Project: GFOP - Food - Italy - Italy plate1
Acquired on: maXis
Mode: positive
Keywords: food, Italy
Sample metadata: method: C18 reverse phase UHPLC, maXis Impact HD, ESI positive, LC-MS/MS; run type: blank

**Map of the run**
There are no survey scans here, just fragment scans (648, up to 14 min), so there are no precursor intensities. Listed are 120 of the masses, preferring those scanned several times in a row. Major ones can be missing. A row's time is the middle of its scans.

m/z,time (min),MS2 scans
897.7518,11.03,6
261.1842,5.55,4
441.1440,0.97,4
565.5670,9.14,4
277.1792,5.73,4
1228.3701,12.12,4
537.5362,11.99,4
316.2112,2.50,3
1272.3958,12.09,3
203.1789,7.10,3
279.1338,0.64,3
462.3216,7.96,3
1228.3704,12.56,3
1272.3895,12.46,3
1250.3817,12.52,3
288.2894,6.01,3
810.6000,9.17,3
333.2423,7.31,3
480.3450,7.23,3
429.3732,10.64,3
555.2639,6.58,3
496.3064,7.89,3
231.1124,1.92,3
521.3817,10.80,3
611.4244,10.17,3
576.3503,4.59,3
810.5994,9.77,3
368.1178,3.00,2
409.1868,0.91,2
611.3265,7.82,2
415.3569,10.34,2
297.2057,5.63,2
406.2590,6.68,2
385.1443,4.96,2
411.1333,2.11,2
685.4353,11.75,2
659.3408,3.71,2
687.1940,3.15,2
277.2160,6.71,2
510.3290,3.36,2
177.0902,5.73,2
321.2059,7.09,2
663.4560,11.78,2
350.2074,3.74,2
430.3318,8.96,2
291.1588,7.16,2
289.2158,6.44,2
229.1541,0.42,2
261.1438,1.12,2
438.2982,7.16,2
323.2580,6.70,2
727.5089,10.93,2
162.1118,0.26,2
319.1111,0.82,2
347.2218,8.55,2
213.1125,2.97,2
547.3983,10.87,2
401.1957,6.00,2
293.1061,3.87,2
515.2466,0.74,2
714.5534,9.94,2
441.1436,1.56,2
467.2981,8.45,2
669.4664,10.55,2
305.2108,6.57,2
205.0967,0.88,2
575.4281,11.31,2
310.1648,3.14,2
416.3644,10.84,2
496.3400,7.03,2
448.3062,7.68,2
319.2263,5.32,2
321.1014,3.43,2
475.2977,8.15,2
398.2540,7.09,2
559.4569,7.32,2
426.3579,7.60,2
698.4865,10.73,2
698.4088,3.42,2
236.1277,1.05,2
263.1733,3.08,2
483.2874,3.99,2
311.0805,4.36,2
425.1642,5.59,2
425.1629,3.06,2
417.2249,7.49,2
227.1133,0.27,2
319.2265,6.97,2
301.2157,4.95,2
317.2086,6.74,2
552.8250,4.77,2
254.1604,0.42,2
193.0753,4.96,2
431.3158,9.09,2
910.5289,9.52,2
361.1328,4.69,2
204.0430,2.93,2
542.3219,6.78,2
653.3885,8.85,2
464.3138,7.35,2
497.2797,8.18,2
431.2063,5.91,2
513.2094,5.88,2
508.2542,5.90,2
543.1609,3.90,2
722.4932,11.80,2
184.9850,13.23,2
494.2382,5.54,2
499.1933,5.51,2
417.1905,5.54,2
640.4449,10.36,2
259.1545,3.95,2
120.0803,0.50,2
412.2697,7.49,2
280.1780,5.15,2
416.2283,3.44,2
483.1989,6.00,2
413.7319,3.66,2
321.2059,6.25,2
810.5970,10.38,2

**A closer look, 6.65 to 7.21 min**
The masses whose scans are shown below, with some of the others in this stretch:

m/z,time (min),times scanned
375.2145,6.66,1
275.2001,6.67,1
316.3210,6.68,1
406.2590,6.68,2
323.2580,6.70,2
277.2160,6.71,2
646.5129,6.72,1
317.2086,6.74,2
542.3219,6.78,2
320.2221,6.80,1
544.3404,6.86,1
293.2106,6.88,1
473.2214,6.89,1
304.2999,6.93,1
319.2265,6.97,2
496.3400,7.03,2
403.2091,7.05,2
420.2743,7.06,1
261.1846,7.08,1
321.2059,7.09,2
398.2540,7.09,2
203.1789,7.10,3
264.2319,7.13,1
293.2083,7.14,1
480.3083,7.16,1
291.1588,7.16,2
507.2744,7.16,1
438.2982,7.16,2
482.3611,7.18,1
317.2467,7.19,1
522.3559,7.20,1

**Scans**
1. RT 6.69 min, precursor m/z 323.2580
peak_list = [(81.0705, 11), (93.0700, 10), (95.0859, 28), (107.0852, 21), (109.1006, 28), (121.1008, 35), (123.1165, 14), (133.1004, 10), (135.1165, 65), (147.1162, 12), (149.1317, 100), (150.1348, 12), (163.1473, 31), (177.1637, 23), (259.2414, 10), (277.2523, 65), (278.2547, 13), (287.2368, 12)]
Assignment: Neutral formula C20H34O3 ([M+H]+); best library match Imbricatolic Acid, SMILES C=C1CCC2C(C)(C(=O)O)CCCC2(C)C1CCC(C)CCO. Compound class: Prenol lipids.
Peak formulas, by exact mass:
  m/z 81.0705 C6H9+
  m/z 93.0700 C7H9+
  m/z 95.0859 C7H11+
  m/z 107.0852 C8H11+
  m/z 109.1006 C8H13+
  m/z 121.1008 C9H13+
  m/z 123.1165 C9H15+
  m/z 133.1004 C10H13+ loss of C10H22O3
  m/z 135.1165 C10H15+ loss of C10H20O3
  m/z 147.1162 C11H15+ loss of C9H20O3
  m/z 149.1317 C11H17+ loss of C9H18O3
  m/z 163.1473 C12H19+ loss of C8H16O3
  m/z 177.1637 C13H21+ loss of C7H14O3
  m/z 259.2414 C19H31+ loss of CH2O2 + H2O
  m/z 277.2523 C19H33O+ loss of CH2O2
  m/z 287.2368 C20H31O+ loss of 2 H2O

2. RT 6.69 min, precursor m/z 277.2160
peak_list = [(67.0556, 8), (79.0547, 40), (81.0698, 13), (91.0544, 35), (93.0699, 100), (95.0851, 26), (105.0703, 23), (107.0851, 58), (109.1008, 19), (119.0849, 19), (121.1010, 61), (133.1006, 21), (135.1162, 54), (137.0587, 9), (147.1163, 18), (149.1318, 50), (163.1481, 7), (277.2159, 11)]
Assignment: Ion formula C18H29O2+; adduct and structure open. (p = 1.00). Class: Fatty Acyls.
Peak formulas, by exact mass:
  m/z 79.0547 C6H7+ loss of C12H22O2
  m/z 81.0698 C6H9+ loss of C12H20O2
  m/z 91.0544 C7H7+ loss of C11H22O2
  m/z 93.0699 C7H9+ loss of C11H20O2
  m/z 95.0851 C7H11+ loss of C11H18O2
  m/z 105.0703 C8H9+ loss of C10H20O2
  m/z 107.0851 C8H11+ loss of C10H18O2
  m/z 109.1008 C8H13+ loss of C10H16O2
  m/z 119.0849 C9H11+ loss of C9H18O2
  m/z 121.1010 C9H13+ loss of C9H16O2
  m/z 133.1006 C10H13+ loss of C8H16O2
  m/z 135.1162 C10H15+ loss of C8H14O2
  m/z 137.0587 C8H9O2+ loss of C10H20
  m/z 147.1163 C11H15+ loss of C7H14O2
  m/z 149.1318 C11H17+ loss of C7H12O2
  m/z 163.1481 C12H19+ loss of C6H10O2
  m/z 277.2159 precursor

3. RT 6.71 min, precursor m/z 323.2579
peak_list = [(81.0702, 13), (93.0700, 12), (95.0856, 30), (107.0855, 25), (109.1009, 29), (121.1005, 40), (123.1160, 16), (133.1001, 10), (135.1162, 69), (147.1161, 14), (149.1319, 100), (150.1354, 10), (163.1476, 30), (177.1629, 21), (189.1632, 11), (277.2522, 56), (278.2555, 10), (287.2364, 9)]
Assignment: [M+H]+, C20H34O3, C=C1CCC2C(C)(C(=O)O)CCCC2(C)C1CCC(C)CCO, Imbricatolic Acid [level 2]. (Lipids and lipid-like molecules > Prenol lipids).
Peak formulas, by exact mass:
  m/z 81.0702 C6H9+
  m/z 93.0700 C7H9+
  m/z 95.0856 C7H11+
  m/z 107.0855 C8H11+
  m/z 109.1009 C8H13+
  m/z 121.1005 C9H13+
  m/z 123.1160 C9H15+
  m/z 133.1001 C10H13+ loss of C10H22O3
  m/z 135.1162 C10H15+ loss of C10H20O3
  m/z 147.1161 C11H15+ loss of C9H20O3
  m/z 149.1319 C11H17+ loss of C9H18O3
  m/z 163.1476 C12H19+ loss of C8H16O3
  m/z 177.1629 C13H21+ loss of C7H14O3
  m/z 189.1632 C14H21+ loss of C6H14O3
  m/z 277.2522 C19H33O+ loss of CH2O2
  m/z 287.2364 C20H31O+ loss of 2 H2O

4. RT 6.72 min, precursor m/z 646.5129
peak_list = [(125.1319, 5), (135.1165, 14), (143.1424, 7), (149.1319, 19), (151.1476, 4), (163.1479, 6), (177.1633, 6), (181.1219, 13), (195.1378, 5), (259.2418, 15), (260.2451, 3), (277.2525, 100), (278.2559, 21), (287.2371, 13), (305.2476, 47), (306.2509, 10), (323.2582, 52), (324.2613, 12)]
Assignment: Fragments with one fitting formula: 163.1479 C12H19+, 149.1319 C11H17+, 135.1165 C10H15+, 125.1319 C9H17+. No confident formula. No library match.

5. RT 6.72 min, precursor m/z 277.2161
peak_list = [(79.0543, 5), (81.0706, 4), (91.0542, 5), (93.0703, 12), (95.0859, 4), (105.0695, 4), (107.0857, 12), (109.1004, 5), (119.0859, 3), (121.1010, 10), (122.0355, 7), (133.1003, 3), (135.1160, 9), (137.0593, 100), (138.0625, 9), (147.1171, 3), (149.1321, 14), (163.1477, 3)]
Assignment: Ion formula C18H29O2+; adduct and structure open. (p = 0.99).
Peak formulas, by exact mass:
  m/z 79.0543 C6H7+ loss of C12H22O2
  m/z 91.0542 C7H7+ loss of C11H22O2
  m/z 93.0703 C7H9+ loss of C11H20O2
  m/z 95.0859 C7H11+ loss of C11H18O2
  m/z 107.0857 C8H11+ loss of C10H18O2
  m/z 109.1004 C8H13+ loss of C10H16O2
  m/z 121.1010 C9H13+ loss of C9H16O2
  m/z 135.1160 C10H15+ loss of C8H14O2
  m/z 137.0593 C8H9O2+ loss of C10H20
  m/z 149.1321 C11H17+ loss of C7H12O2
Chance of each structure for C18H28O2 [M+H]+:
  2-methoxy-4-[(E)-undec-3-enyl]phenol, CCCCCCCC=CCCc1ccc(O)c(OC)c1 0.09
  2-methoxy-4-[(E)-9-methyldec-7-enyl]phenol, COc1cc(CCCCCCC=CC(C)C)ccc1O 0.04
  C=C(CCCCCCC)CCc1ccc(O)c(OC)c1 (in silico) 0.03
  something else 0.84

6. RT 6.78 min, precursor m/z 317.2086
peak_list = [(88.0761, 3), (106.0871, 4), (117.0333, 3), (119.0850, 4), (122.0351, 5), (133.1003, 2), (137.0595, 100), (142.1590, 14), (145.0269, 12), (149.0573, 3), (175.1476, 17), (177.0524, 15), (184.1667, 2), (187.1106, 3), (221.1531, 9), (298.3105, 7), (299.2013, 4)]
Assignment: Tentative composition C20H29O3+. A better scan would help confirm this. (p = 0.56).
Peak formulas, by exact mass:
  m/z 137.0595 C8H9O2+ loss of C12H20O
  m/z 145.0269 C9H5O2+ loss of C11H24O
  m/z 175.1476 C13H19+ loss of C7H10O3
  m/z 221.1531 C14H21O2+ loss of C6H8O

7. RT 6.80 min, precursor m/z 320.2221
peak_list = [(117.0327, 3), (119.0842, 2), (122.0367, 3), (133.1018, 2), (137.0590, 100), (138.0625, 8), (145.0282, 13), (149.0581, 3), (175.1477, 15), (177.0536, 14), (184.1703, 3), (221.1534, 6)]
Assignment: Ion formula C19H30NO3+; adduct and structure open. (p = 0.96). Class: Phenols.
Peak formulas, by exact mass:
  m/z 137.0590 C8H9O2+ loss of C11H21NO
  m/z 145.0282 C9H5O2+
  m/z 175.1477 C13H19+ loss of C6H11NO3
  m/z 177.0536 C10H9O3+ loss of C9H21N
  m/z 221.1534 C14H21O2+ loss of C5H9NO

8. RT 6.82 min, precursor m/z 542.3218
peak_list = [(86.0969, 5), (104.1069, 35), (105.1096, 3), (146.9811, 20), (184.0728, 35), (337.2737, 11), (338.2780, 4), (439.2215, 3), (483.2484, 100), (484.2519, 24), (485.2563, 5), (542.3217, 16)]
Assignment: C26H50NNaO7P+; most likely C26H50NO7P as [M+Na]+. No structure assigned. (p = 0.99). Class: Glycerophospholipids.
Peak formulas, by exact mass:
  m/z 86.0969 C5H12N+
  m/z 104.1069 C5H14NO+
  m/z 146.9811 C2H5NaO4P+
  m/z 337.2737 C21H37O3+
  m/z 483.2484 C23H41NaO7P+ loss of C3H9N

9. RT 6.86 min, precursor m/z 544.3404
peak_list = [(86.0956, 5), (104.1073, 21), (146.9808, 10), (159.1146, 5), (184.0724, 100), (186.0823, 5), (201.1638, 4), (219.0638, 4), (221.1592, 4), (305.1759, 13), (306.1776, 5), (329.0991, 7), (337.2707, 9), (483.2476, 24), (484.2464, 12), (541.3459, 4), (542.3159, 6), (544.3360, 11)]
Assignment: [M+H]+ of LPC 20:4, C28H50NO7P. (p = 0.91).
Peak formulas, by exact mass:
  m/z 86.0956 C5H12N+
  m/z 104.1073 C5H14NO+
  m/z 184.0724 C5H15NO4P+
  m/z 201.1638 C15H21+
  m/z 219.0638 C12H11O4+
  m/z 305.1759 C18H25O4+
  m/z 337.2707 C21H37O3+
  m/z 544.3360 precursor

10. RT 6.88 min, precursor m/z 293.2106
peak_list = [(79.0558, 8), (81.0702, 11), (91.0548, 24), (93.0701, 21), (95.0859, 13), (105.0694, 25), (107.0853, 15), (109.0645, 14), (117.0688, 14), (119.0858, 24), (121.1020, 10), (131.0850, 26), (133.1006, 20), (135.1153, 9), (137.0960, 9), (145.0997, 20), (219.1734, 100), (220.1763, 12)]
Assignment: Ion formula C18H29O3+; adduct and structure open. (p = 1.00).
Peak formulas, by exact mass:
  m/z 81.0702 C6H9+
  m/z 91.0548 C7H7+
  m/z 93.0701 C7H9+
  m/z 95.0859 C7H11+ loss of C11H18O3
  m/z 105.0694 C8H9+ loss of C10H20O3
  m/z 107.0853 C8H11+ loss of C10H18O3
  m/z 109.0645 C7H9O+ loss of C11H20O2
  m/z 117.0688 C9H9+ loss of C9H20O3
  m/z 119.0858 C9H11+ loss of C9H18O3
  m/z 131.0850 C10H11+ loss of C8H18O3
  m/z 133.1006 C10H13+ loss of C8H16O3
  m/z 135.1153 C10H15+ loss of C8H14O3
  m/z 137.0960 C9H13O+ loss of C9H16O2
  m/z 145.0997 C11H13+ loss of C7H16O3
  m/z 219.1734 C15H23O+ loss of C3H6O2

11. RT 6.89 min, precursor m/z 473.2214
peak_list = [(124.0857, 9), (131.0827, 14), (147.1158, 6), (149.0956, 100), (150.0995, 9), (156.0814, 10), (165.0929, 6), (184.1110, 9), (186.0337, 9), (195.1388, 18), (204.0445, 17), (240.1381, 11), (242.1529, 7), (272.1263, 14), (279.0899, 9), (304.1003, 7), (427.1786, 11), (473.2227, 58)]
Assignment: Neutral losses: C2H6O to 427.1786. Fragments with one fitting formula: 156.0814 C11H10N+, 147.1158 C11H15+. No confident formula. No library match.

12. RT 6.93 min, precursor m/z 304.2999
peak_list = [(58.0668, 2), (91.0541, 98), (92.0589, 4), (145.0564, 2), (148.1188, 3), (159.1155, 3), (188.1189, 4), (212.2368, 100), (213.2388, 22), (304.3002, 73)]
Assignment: Benzododecinium, CCCCCCCCCCCC[N+](C)(C)Cc1ccccc1 or a close isomer (C21H38N, [M]+). (p = 0.96). Class: Benzene and substituted derivatives.
Peak formulas, by exact mass:
  m/z 91.0541 C7H7+
  m/z 212.2368 C14H30N+ loss of C7H8
  m/z 304.3002 precursor

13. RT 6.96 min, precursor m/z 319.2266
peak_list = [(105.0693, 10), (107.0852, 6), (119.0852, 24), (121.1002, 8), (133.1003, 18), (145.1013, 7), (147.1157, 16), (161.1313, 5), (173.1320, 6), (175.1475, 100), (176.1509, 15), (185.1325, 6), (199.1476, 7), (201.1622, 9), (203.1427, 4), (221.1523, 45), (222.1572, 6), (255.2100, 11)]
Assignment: Ion formula C20H31O3+; adduct and structure open. (p = 0.99).
Peak formulas, by exact mass:
  m/z 105.0693 C8H9+
  m/z 107.0852 C8H11+
  m/z 119.0852 C9H11+
  m/z 121.1002 C9H13+ loss of C11H18O3
  m/z 133.1003 C10H13+ loss of C10H18O3
  m/z 145.1013 C11H13+ loss of C9H18O3
  m/z 147.1157 C11H15+ loss of C9H16O3
  m/z 161.1313 C12H17+ loss of C8H14O3
  m/z 173.1320 C13H17+ loss of C7H14O3
  m/z 175.1475 C13H19+ loss of C7H12O3
  m/z 185.1325 C14H17+ loss of C6H14O3
  m/z 199.1476 C15H19+ loss of C5H12O3
  m/z 201.1622 C15H21+ loss of C5H10O3
  m/z 203.1427 C14H19O+ loss of C6H12O2
  m/z 221.1523 C14H21O2+ loss of C6H10O
  m/z 255.2100 C19H27+ loss of CH2O2 + H2O

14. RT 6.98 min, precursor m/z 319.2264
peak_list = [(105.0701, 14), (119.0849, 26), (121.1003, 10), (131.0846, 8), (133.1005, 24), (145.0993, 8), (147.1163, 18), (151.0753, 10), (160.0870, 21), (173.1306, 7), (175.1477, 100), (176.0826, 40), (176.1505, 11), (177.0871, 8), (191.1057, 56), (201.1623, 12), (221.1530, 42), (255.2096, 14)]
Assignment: Ion formula C20H31O3+; adduct and structure open. (p = 1.00).
Peak formulas, by exact mass:
  m/z 105.0701 C8H9+
  m/z 119.0849 C9H11+
  m/z 121.1003 C9H13+ loss of C11H18O3
  m/z 131.0846 C10H11+ loss of C10H20O3
  m/z 133.1005 C10H13+ loss of C10H18O3
  m/z 147.1163 C11H15+ loss of C9H16O3
  m/z 151.0753 C9H11O2+ loss of C11H20O
  m/z 160.0870 C11H12O+•
  m/z 175.1477 C13H19+ loss of C7H12O3
  m/z 176.0826 C11H12O2+•
  m/z 191.1057 C12H15O2+ loss of C8H16O
  m/z 201.1623 C15H21+ loss of C5H10O3
  m/z 221.1530 C14H21O2+ loss of C6H10O
  m/z 255.2096 C19H27+ loss of CH2O2 + H2O

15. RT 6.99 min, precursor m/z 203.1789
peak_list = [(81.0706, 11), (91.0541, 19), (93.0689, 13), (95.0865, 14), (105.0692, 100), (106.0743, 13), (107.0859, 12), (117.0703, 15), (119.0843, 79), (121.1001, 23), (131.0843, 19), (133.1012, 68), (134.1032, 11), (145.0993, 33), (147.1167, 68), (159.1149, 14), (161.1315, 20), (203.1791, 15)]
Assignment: Ion formula C15H23+; adduct and structure open. (p = 1.00).
Peak formulas, by exact mass:
  m/z 81.0706 C6H9+ loss of C9H14
  m/z 91.0541 C7H7+ loss of C8H16
  m/z 93.0689 C7H9+ loss of C8H14
  m/z 105.0692 C8H9+ loss of C7H14
  m/z 107.0859 C8H11+ loss of C7H12
  m/z 117.0703 C9H9+ loss of C6H14
  m/z 119.0843 C9H11+ loss of C6H12
  m/z 121.1001 C9H13+ loss of C6H10
  m/z 131.0843 C10H11+ loss of C5H12
  m/z 133.1012 C10H13+ loss of C5H10
  m/z 147.1167 C11H15+ loss of C4H8
  m/z 161.1315 C12H17+ loss of C3H6
  m/z 203.1791 precursor

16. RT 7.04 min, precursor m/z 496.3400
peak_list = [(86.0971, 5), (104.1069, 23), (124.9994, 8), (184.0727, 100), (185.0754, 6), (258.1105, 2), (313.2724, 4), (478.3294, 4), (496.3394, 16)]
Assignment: lysophosphatidylcholine; LPC 16:0; C24H50NO7P; [M+H]+.
Peak formulas, by exact mass:
  m/z 86.0971 C5H12N+
  m/z 104.1069 C5H14NO+
  m/z 124.9994 C2H6O4P+
  m/z 184.0727 C5H15NO4P+
  m/z 313.2724 C19H37O3+ loss of C5H14NO4P
  m/z 496.3394 precursor

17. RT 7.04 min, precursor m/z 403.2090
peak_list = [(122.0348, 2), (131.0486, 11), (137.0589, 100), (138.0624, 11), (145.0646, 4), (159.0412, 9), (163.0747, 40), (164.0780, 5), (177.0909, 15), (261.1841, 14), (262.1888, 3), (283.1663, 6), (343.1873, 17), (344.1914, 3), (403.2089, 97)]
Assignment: Likely Diacetoxy-6-gingerdiol, CCCCCC(CC(CCc1ccc(O)c(OC)c1)OC(C)=O)OC(C)=O or a close isomer (C21H32O6, [M+Na]+). (p = 0.76). Class: Fatty Acyls.
Peak formulas, by exact mass:
  m/z 131.0486 C9H7O+
  m/z 137.0589 C8H9O2+
  m/z 159.0412 C8H8NaO2+
  m/z 163.0747 C10H11O2+
  m/z 177.0909 C11H13O2+
  m/z 261.1841 C17H25O2+ loss of C4H7NaO4
  m/z 343.1873 C19H28NaO4+ loss of C2H4O2
  m/z 403.2089 precursor

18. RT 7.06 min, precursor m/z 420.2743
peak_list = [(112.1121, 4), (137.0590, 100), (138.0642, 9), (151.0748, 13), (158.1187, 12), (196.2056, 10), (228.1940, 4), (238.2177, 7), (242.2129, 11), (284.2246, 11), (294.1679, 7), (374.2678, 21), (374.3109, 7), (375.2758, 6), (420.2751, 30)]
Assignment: Tentative composition C24H38NO5+. (p = 0.87).
Peak formulas, by exact mass:
  m/z 137.0590 C8H9O2+
  m/z 151.0748 C9H11O2+
  m/z 196.2056 C13H26N+
  m/z 294.1679 C16H24NO4+ loss of C8H14O
  m/z 374.2678 C23H36NO3+ loss of CH2O2
  m/z 420.2751 precursor

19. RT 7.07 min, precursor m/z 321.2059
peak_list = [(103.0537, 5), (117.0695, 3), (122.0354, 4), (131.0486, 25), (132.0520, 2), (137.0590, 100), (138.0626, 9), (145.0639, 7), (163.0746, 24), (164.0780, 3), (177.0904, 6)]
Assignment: Ion formula C19H29O4+; adduct and structure open. (p = 1.00).
Peak formulas, by exact mass:
  m/z 103.0537 C8H7+
  m/z 131.0486 C9H7O+ loss of C10H22O3
  m/z 137.0590 C8H9O2+ loss of C11H20O2
  m/z 145.0639 C10H9O+ loss of C9H20O3
  m/z 163.0746 C10H11O2+ loss of C9H18O2
  m/z 177.0904 C11H13O2+ loss of C8H16O2

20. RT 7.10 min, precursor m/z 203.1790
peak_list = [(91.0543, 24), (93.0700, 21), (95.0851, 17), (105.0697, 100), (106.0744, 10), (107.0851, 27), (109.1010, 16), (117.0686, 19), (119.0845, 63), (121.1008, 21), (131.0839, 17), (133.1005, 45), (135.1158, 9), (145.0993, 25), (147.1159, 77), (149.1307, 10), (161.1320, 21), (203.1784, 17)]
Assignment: Ion formula C15H23+; adduct and structure open. (p = 1.00).
Peak formulas, by exact mass:
  m/z 91.0543 C7H7+ loss of C8H16
  m/z 93.0700 C7H9+ loss of C8H14
  m/z 95.0851 C7H11+ loss of C8H12
  m/z 105.0697 C8H9+ loss of C7H14
  m/z 107.0851 C8H11+ loss of C7H12
  m/z 109.1010 C8H13+ loss of C7H10
  m/z 117.0686 C9H9+ loss of C6H14
  m/z 119.0845 C9H11+ loss of C6H12
  m/z 121.1008 C9H13+ loss of C6H10
  m/z 131.0839 C10H11+ loss of C5H12
  m/z 133.1005 C10H13+ loss of C5H10
  m/z 135.1158 C10H15+ loss of C5H8
  m/z 147.1159 C11H15+ loss of C4H8
  m/z 161.1320 C12H17+ loss of C3H6
  m/z 203.1784 precursor

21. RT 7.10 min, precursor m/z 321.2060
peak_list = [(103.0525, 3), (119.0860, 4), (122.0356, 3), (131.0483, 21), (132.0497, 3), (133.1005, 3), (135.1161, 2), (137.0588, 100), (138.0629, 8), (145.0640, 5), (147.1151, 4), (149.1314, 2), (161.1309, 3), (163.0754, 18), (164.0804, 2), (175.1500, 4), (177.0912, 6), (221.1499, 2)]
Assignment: Ion formula C19H29O4+; adduct and structure open. (p = 1.00).
Peak formulas, by exact mass:
  m/z 131.0483 C9H7O+ loss of C10H22O3
  m/z 137.0588 C8H9O2+ loss of C11H20O2
  m/z 145.0640 C10H9O+ loss of C9H20O3
  m/z 163.0754 C10H11O2+ loss of C9H18O2
  m/z 177.0912 C11H13O2+ loss of C8H16O2

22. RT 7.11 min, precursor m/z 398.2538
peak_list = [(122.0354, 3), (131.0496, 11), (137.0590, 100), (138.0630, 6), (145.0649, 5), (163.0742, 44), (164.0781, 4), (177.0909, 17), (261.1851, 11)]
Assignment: Elutes with scan 17, and together they fit one molecule, C21H32O6, as [M+Na]+ there and [M+NH4]+ here. Tentatively Diacetoxy-6-gingerdiol, CCCCCC(CC(CCc1ccc(O)c(OC)c1)OC(C)=O)OC(C)=O or a related isomer (C21H32O6, [M+NH4]+). (p = 0.65). Class: Fatty Acyls.
Peak formulas, by exact mass:
  m/z 131.0496 C9H7O+
  m/z 137.0590 C8H9O2+
  m/z 145.0649 C10H9O+
  m/z 163.0742 C10H11O2+
  m/z 177.0909 C11H13O2+
  m/z 261.1851 C17H25O2+ loss of C4H11NO4

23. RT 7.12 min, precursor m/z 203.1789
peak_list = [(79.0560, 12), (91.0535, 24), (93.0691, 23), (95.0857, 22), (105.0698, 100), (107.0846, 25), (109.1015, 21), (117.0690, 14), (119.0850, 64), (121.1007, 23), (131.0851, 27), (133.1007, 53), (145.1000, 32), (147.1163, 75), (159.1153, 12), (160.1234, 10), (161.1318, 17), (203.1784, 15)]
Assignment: Ion formula C15H23+; adduct and structure open. (p = 1.00).
Peak formulas, by exact mass:
  m/z 91.0535 C7H7+ loss of C8H16
  m/z 93.0691 C7H9+ loss of C8H14
  m/z 95.0857 C7H11+ loss of C8H12
  m/z 105.0698 C8H9+ loss of C7H14
  m/z 107.0846 C8H11+ loss of C7H12
  m/z 109.1015 C8H13+ loss of C7H10
  m/z 117.0690 C9H9+ loss of C6H14
  m/z 119.0850 C9H11+ loss of C6H12
  m/z 121.1007 C9H13+ loss of C6H10
  m/z 131.0851 C10H11+ loss of C5H12
  m/z 133.1007 C10H13+ loss of C5H10
  m/z 145.1000 C11H13+ loss of C4H10
  m/z 147.1163 C11H15+ loss of C4H8
  m/z 159.1153 C12H15+ loss of C3H8
  m/z 161.1318 C12H17+ loss of C3H6
  m/z 203.1784 precursor

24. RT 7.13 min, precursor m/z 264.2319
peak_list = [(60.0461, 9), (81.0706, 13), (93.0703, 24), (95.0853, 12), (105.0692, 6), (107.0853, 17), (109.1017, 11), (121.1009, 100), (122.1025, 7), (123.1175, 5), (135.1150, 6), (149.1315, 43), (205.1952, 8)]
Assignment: Ion formula C17H30NO+; adduct and structure open. (p = 1.00). Class: Prenol lipids.
Peak formulas, by exact mass:
  m/z 81.0706 C6H9+ loss of C11H21NO
  m/z 93.0703 C7H9+ loss of C10H21NO
  m/z 95.0853 C7H11+ loss of C10H19NO
  m/z 105.0692 C8H9+ loss of C9H21NO
  m/z 107.0853 C8H11+ loss of C9H19NO
  m/z 109.1017 C8H13+ loss of C9H17NO
  m/z 121.1009 C9H13+ loss of C8H17NO
  m/z 123.1175 C9H15+ loss of C8H15NO
  m/z 149.1315 C11H17+ loss of C6H13NO
  m/z 205.1952 C15H25+ loss of C2H5NO

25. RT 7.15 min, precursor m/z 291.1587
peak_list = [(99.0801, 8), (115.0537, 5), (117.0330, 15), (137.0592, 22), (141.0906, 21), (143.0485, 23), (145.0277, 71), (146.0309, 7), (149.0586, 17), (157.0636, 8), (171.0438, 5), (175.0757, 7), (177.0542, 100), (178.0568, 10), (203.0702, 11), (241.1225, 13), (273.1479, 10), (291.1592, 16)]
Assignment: Likely 1-Dehydro-[6]-gingerdione, CCCCCC(O)=CC(=O)C=Cc1ccc(O)c(OC)c1 (C17H22O4, [M+H]+). (p = 0.74).
Peak formulas, by exact mass:
  m/z 99.0801 C6H11O+ loss of C11H12O3
  m/z 115.0537 C9H7+ loss of C8H16O4
  m/z 117.0330 C8H5O+ loss of C9H18O3
  m/z 137.0592 C8H9O2+ loss of C9H14O2
  m/z 141.0906 C8H13O2+ (*C(=O)C=C(O)CCCCC)
  m/z 143.0485 C10H7O+ loss of C7H16O3
  m/z 145.0277 C9H5O2+ loss of C8H18O2
  m/z 149.0586 C9H9O2+ (*C=Cc1ccc(O)c(OC)c1)
  m/z 157.0636 C11H9O+ loss of C6H14O3
  m/z 175.0757 C11H11O2+ loss of C6H12O2
  m/z 177.0542 C10H9O3+ feruloyl acylium
  m/z 203.0702 C12H11O3+ loss of C5H12O
  m/z 241.1225 C16H17O2+
  m/z 273.1479 C17H21O3+ loss of H2O
  m/z 291.1592 precursor
Chance of each structure for C17H22O4 [M+H]+:
  1-Dehydro-[6]-gingerdione, CCCCCC(O)=CC(=O)C=Cc1ccc(O)c(OC)c1 0.74
  something else 0.26

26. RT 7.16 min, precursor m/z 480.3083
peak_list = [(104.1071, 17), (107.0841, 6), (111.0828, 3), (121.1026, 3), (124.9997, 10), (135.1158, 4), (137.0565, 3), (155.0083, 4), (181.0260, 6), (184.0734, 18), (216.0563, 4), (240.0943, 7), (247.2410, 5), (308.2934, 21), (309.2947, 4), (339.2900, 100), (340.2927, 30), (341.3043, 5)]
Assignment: Ion formula C23H47NO7P+; adduct and structure open. (p = 1.00). Class: Glycerophospholipids.
Peak formulas, by exact mass:
  m/z 104.1071 C5H14NO+
  m/z 107.0841 C8H11+
  m/z 124.9997 C2H6O4P+
  m/z 135.1158 C10H15+
  m/z 181.0260 C5H10O5P+
  m/z 184.0734 C5H15NO4P+
  m/z 247.2410 C18H31+
  m/z 308.2934 C20H38NO+ loss of C3H9O6P
  m/z 339.2900 C21H39O3+ loss of C2H8NO4P
  m/z 341.3043 C21H41O3+ loss of C2H6NO4P

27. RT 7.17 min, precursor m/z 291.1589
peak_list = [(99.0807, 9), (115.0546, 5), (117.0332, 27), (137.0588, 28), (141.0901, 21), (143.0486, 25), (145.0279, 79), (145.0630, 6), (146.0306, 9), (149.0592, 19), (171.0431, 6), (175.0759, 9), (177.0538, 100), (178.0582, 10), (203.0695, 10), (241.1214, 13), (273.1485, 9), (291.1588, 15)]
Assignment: Likely 1-Dehydro-[6]-gingerdione, CCCCCC(O)=CC(=O)C=Cc1ccc(O)c(OC)c1 (C17H22O4, [M+H]+). (p = 0.74).
Peak formulas, by exact mass:
  m/z 99.0807 C6H11O+ loss of C11H12O3
  m/z 115.0546 C9H7+ loss of C8H16O4
  m/z 117.0332 C8H5O+ loss of C9H18O3
  m/z 137.0588 C8H9O2+ loss of C9H14O2
  m/z 141.0901 C8H13O2+ (*C(=O)C=C(O)CCCCC)
  m/z 143.0486 C10H7O+ loss of C7H16O3
  m/z 145.0279 C9H5O2+ loss of C8H18O2
  m/z 149.0592 C9H9O2+ (*C=Cc1ccc(O)c(OC)c1)
  m/z 175.0759 C11H11O2+ loss of C6H12O2
  m/z 177.0538 C10H9O3+ feruloyl acylium
  m/z 203.0695 C12H11O3+ loss of C5H12O
  m/z 241.1214 C16H17O2+
  m/z 273.1485 C17H21O3+ loss of H2O
  m/z 291.1588 precursor
Chance of each structure for C17H22O4 [M+H]+:
  1-Dehydro-[6]-gingerdione, CCCCCC(O)=CC(=O)C=Cc1ccc(O)c(OC)c1 0.74
  something else 0.26

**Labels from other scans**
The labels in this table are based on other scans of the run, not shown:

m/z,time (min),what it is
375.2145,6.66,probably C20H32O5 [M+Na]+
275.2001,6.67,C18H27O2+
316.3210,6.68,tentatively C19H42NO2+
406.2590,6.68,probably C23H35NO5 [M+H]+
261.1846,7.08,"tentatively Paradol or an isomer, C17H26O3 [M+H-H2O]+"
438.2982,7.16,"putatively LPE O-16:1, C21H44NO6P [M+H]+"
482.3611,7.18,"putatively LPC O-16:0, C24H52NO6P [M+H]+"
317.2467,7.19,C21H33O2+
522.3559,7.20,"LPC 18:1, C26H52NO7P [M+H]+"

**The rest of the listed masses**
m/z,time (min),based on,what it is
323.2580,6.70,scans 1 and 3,"putatively Imbricatolic Acid, C20H34O3 [M+H]+"
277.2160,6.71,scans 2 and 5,C18H29O2+
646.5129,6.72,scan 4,unknown
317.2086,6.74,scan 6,tentatively C20H29O3+
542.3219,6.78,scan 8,probably C26H50NO7P [M+Na]+
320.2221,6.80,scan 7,C19H30NO3+
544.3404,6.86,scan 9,"LPC 20:4, C28H50NO7P [M+H]+"
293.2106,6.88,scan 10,C18H29O3+
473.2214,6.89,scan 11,unknown
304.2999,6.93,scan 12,"Benzododecinium or an isomer, C21H38N [M]+, usually a lab contaminant"
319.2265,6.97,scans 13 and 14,C20H31O3+
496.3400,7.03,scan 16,"LPC 16:0, C24H50NO7P [M+H]+"
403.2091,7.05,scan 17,"likely Diacetoxy-6-gingerdiol or an isomer, C21H32O6 [M+Na]+"
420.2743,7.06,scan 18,tentatively C24H38NO5+
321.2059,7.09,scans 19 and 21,C19H29O4+
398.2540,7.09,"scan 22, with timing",probably [M+NH4]+ of the molecule that gives 403.2091 (likely Diacetoxy-6-gingerdiol or an isomer)
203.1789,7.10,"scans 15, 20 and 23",C15H23+
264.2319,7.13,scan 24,C17H30NO+
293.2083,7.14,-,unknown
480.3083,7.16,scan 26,C23H47NO7P+
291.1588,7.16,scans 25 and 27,"likely 1-Dehydro-[6]-gingerdione, C17H22O4 [M+H]+"
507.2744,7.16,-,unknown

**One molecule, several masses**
- At 7.05 min, 2 masses probably come from one molecule, likely Diacetoxy-6-gingerdiol or an isomer (C21H32O6): 403.2091 [M+Na]+ and 398.2540 [M+NH4]+.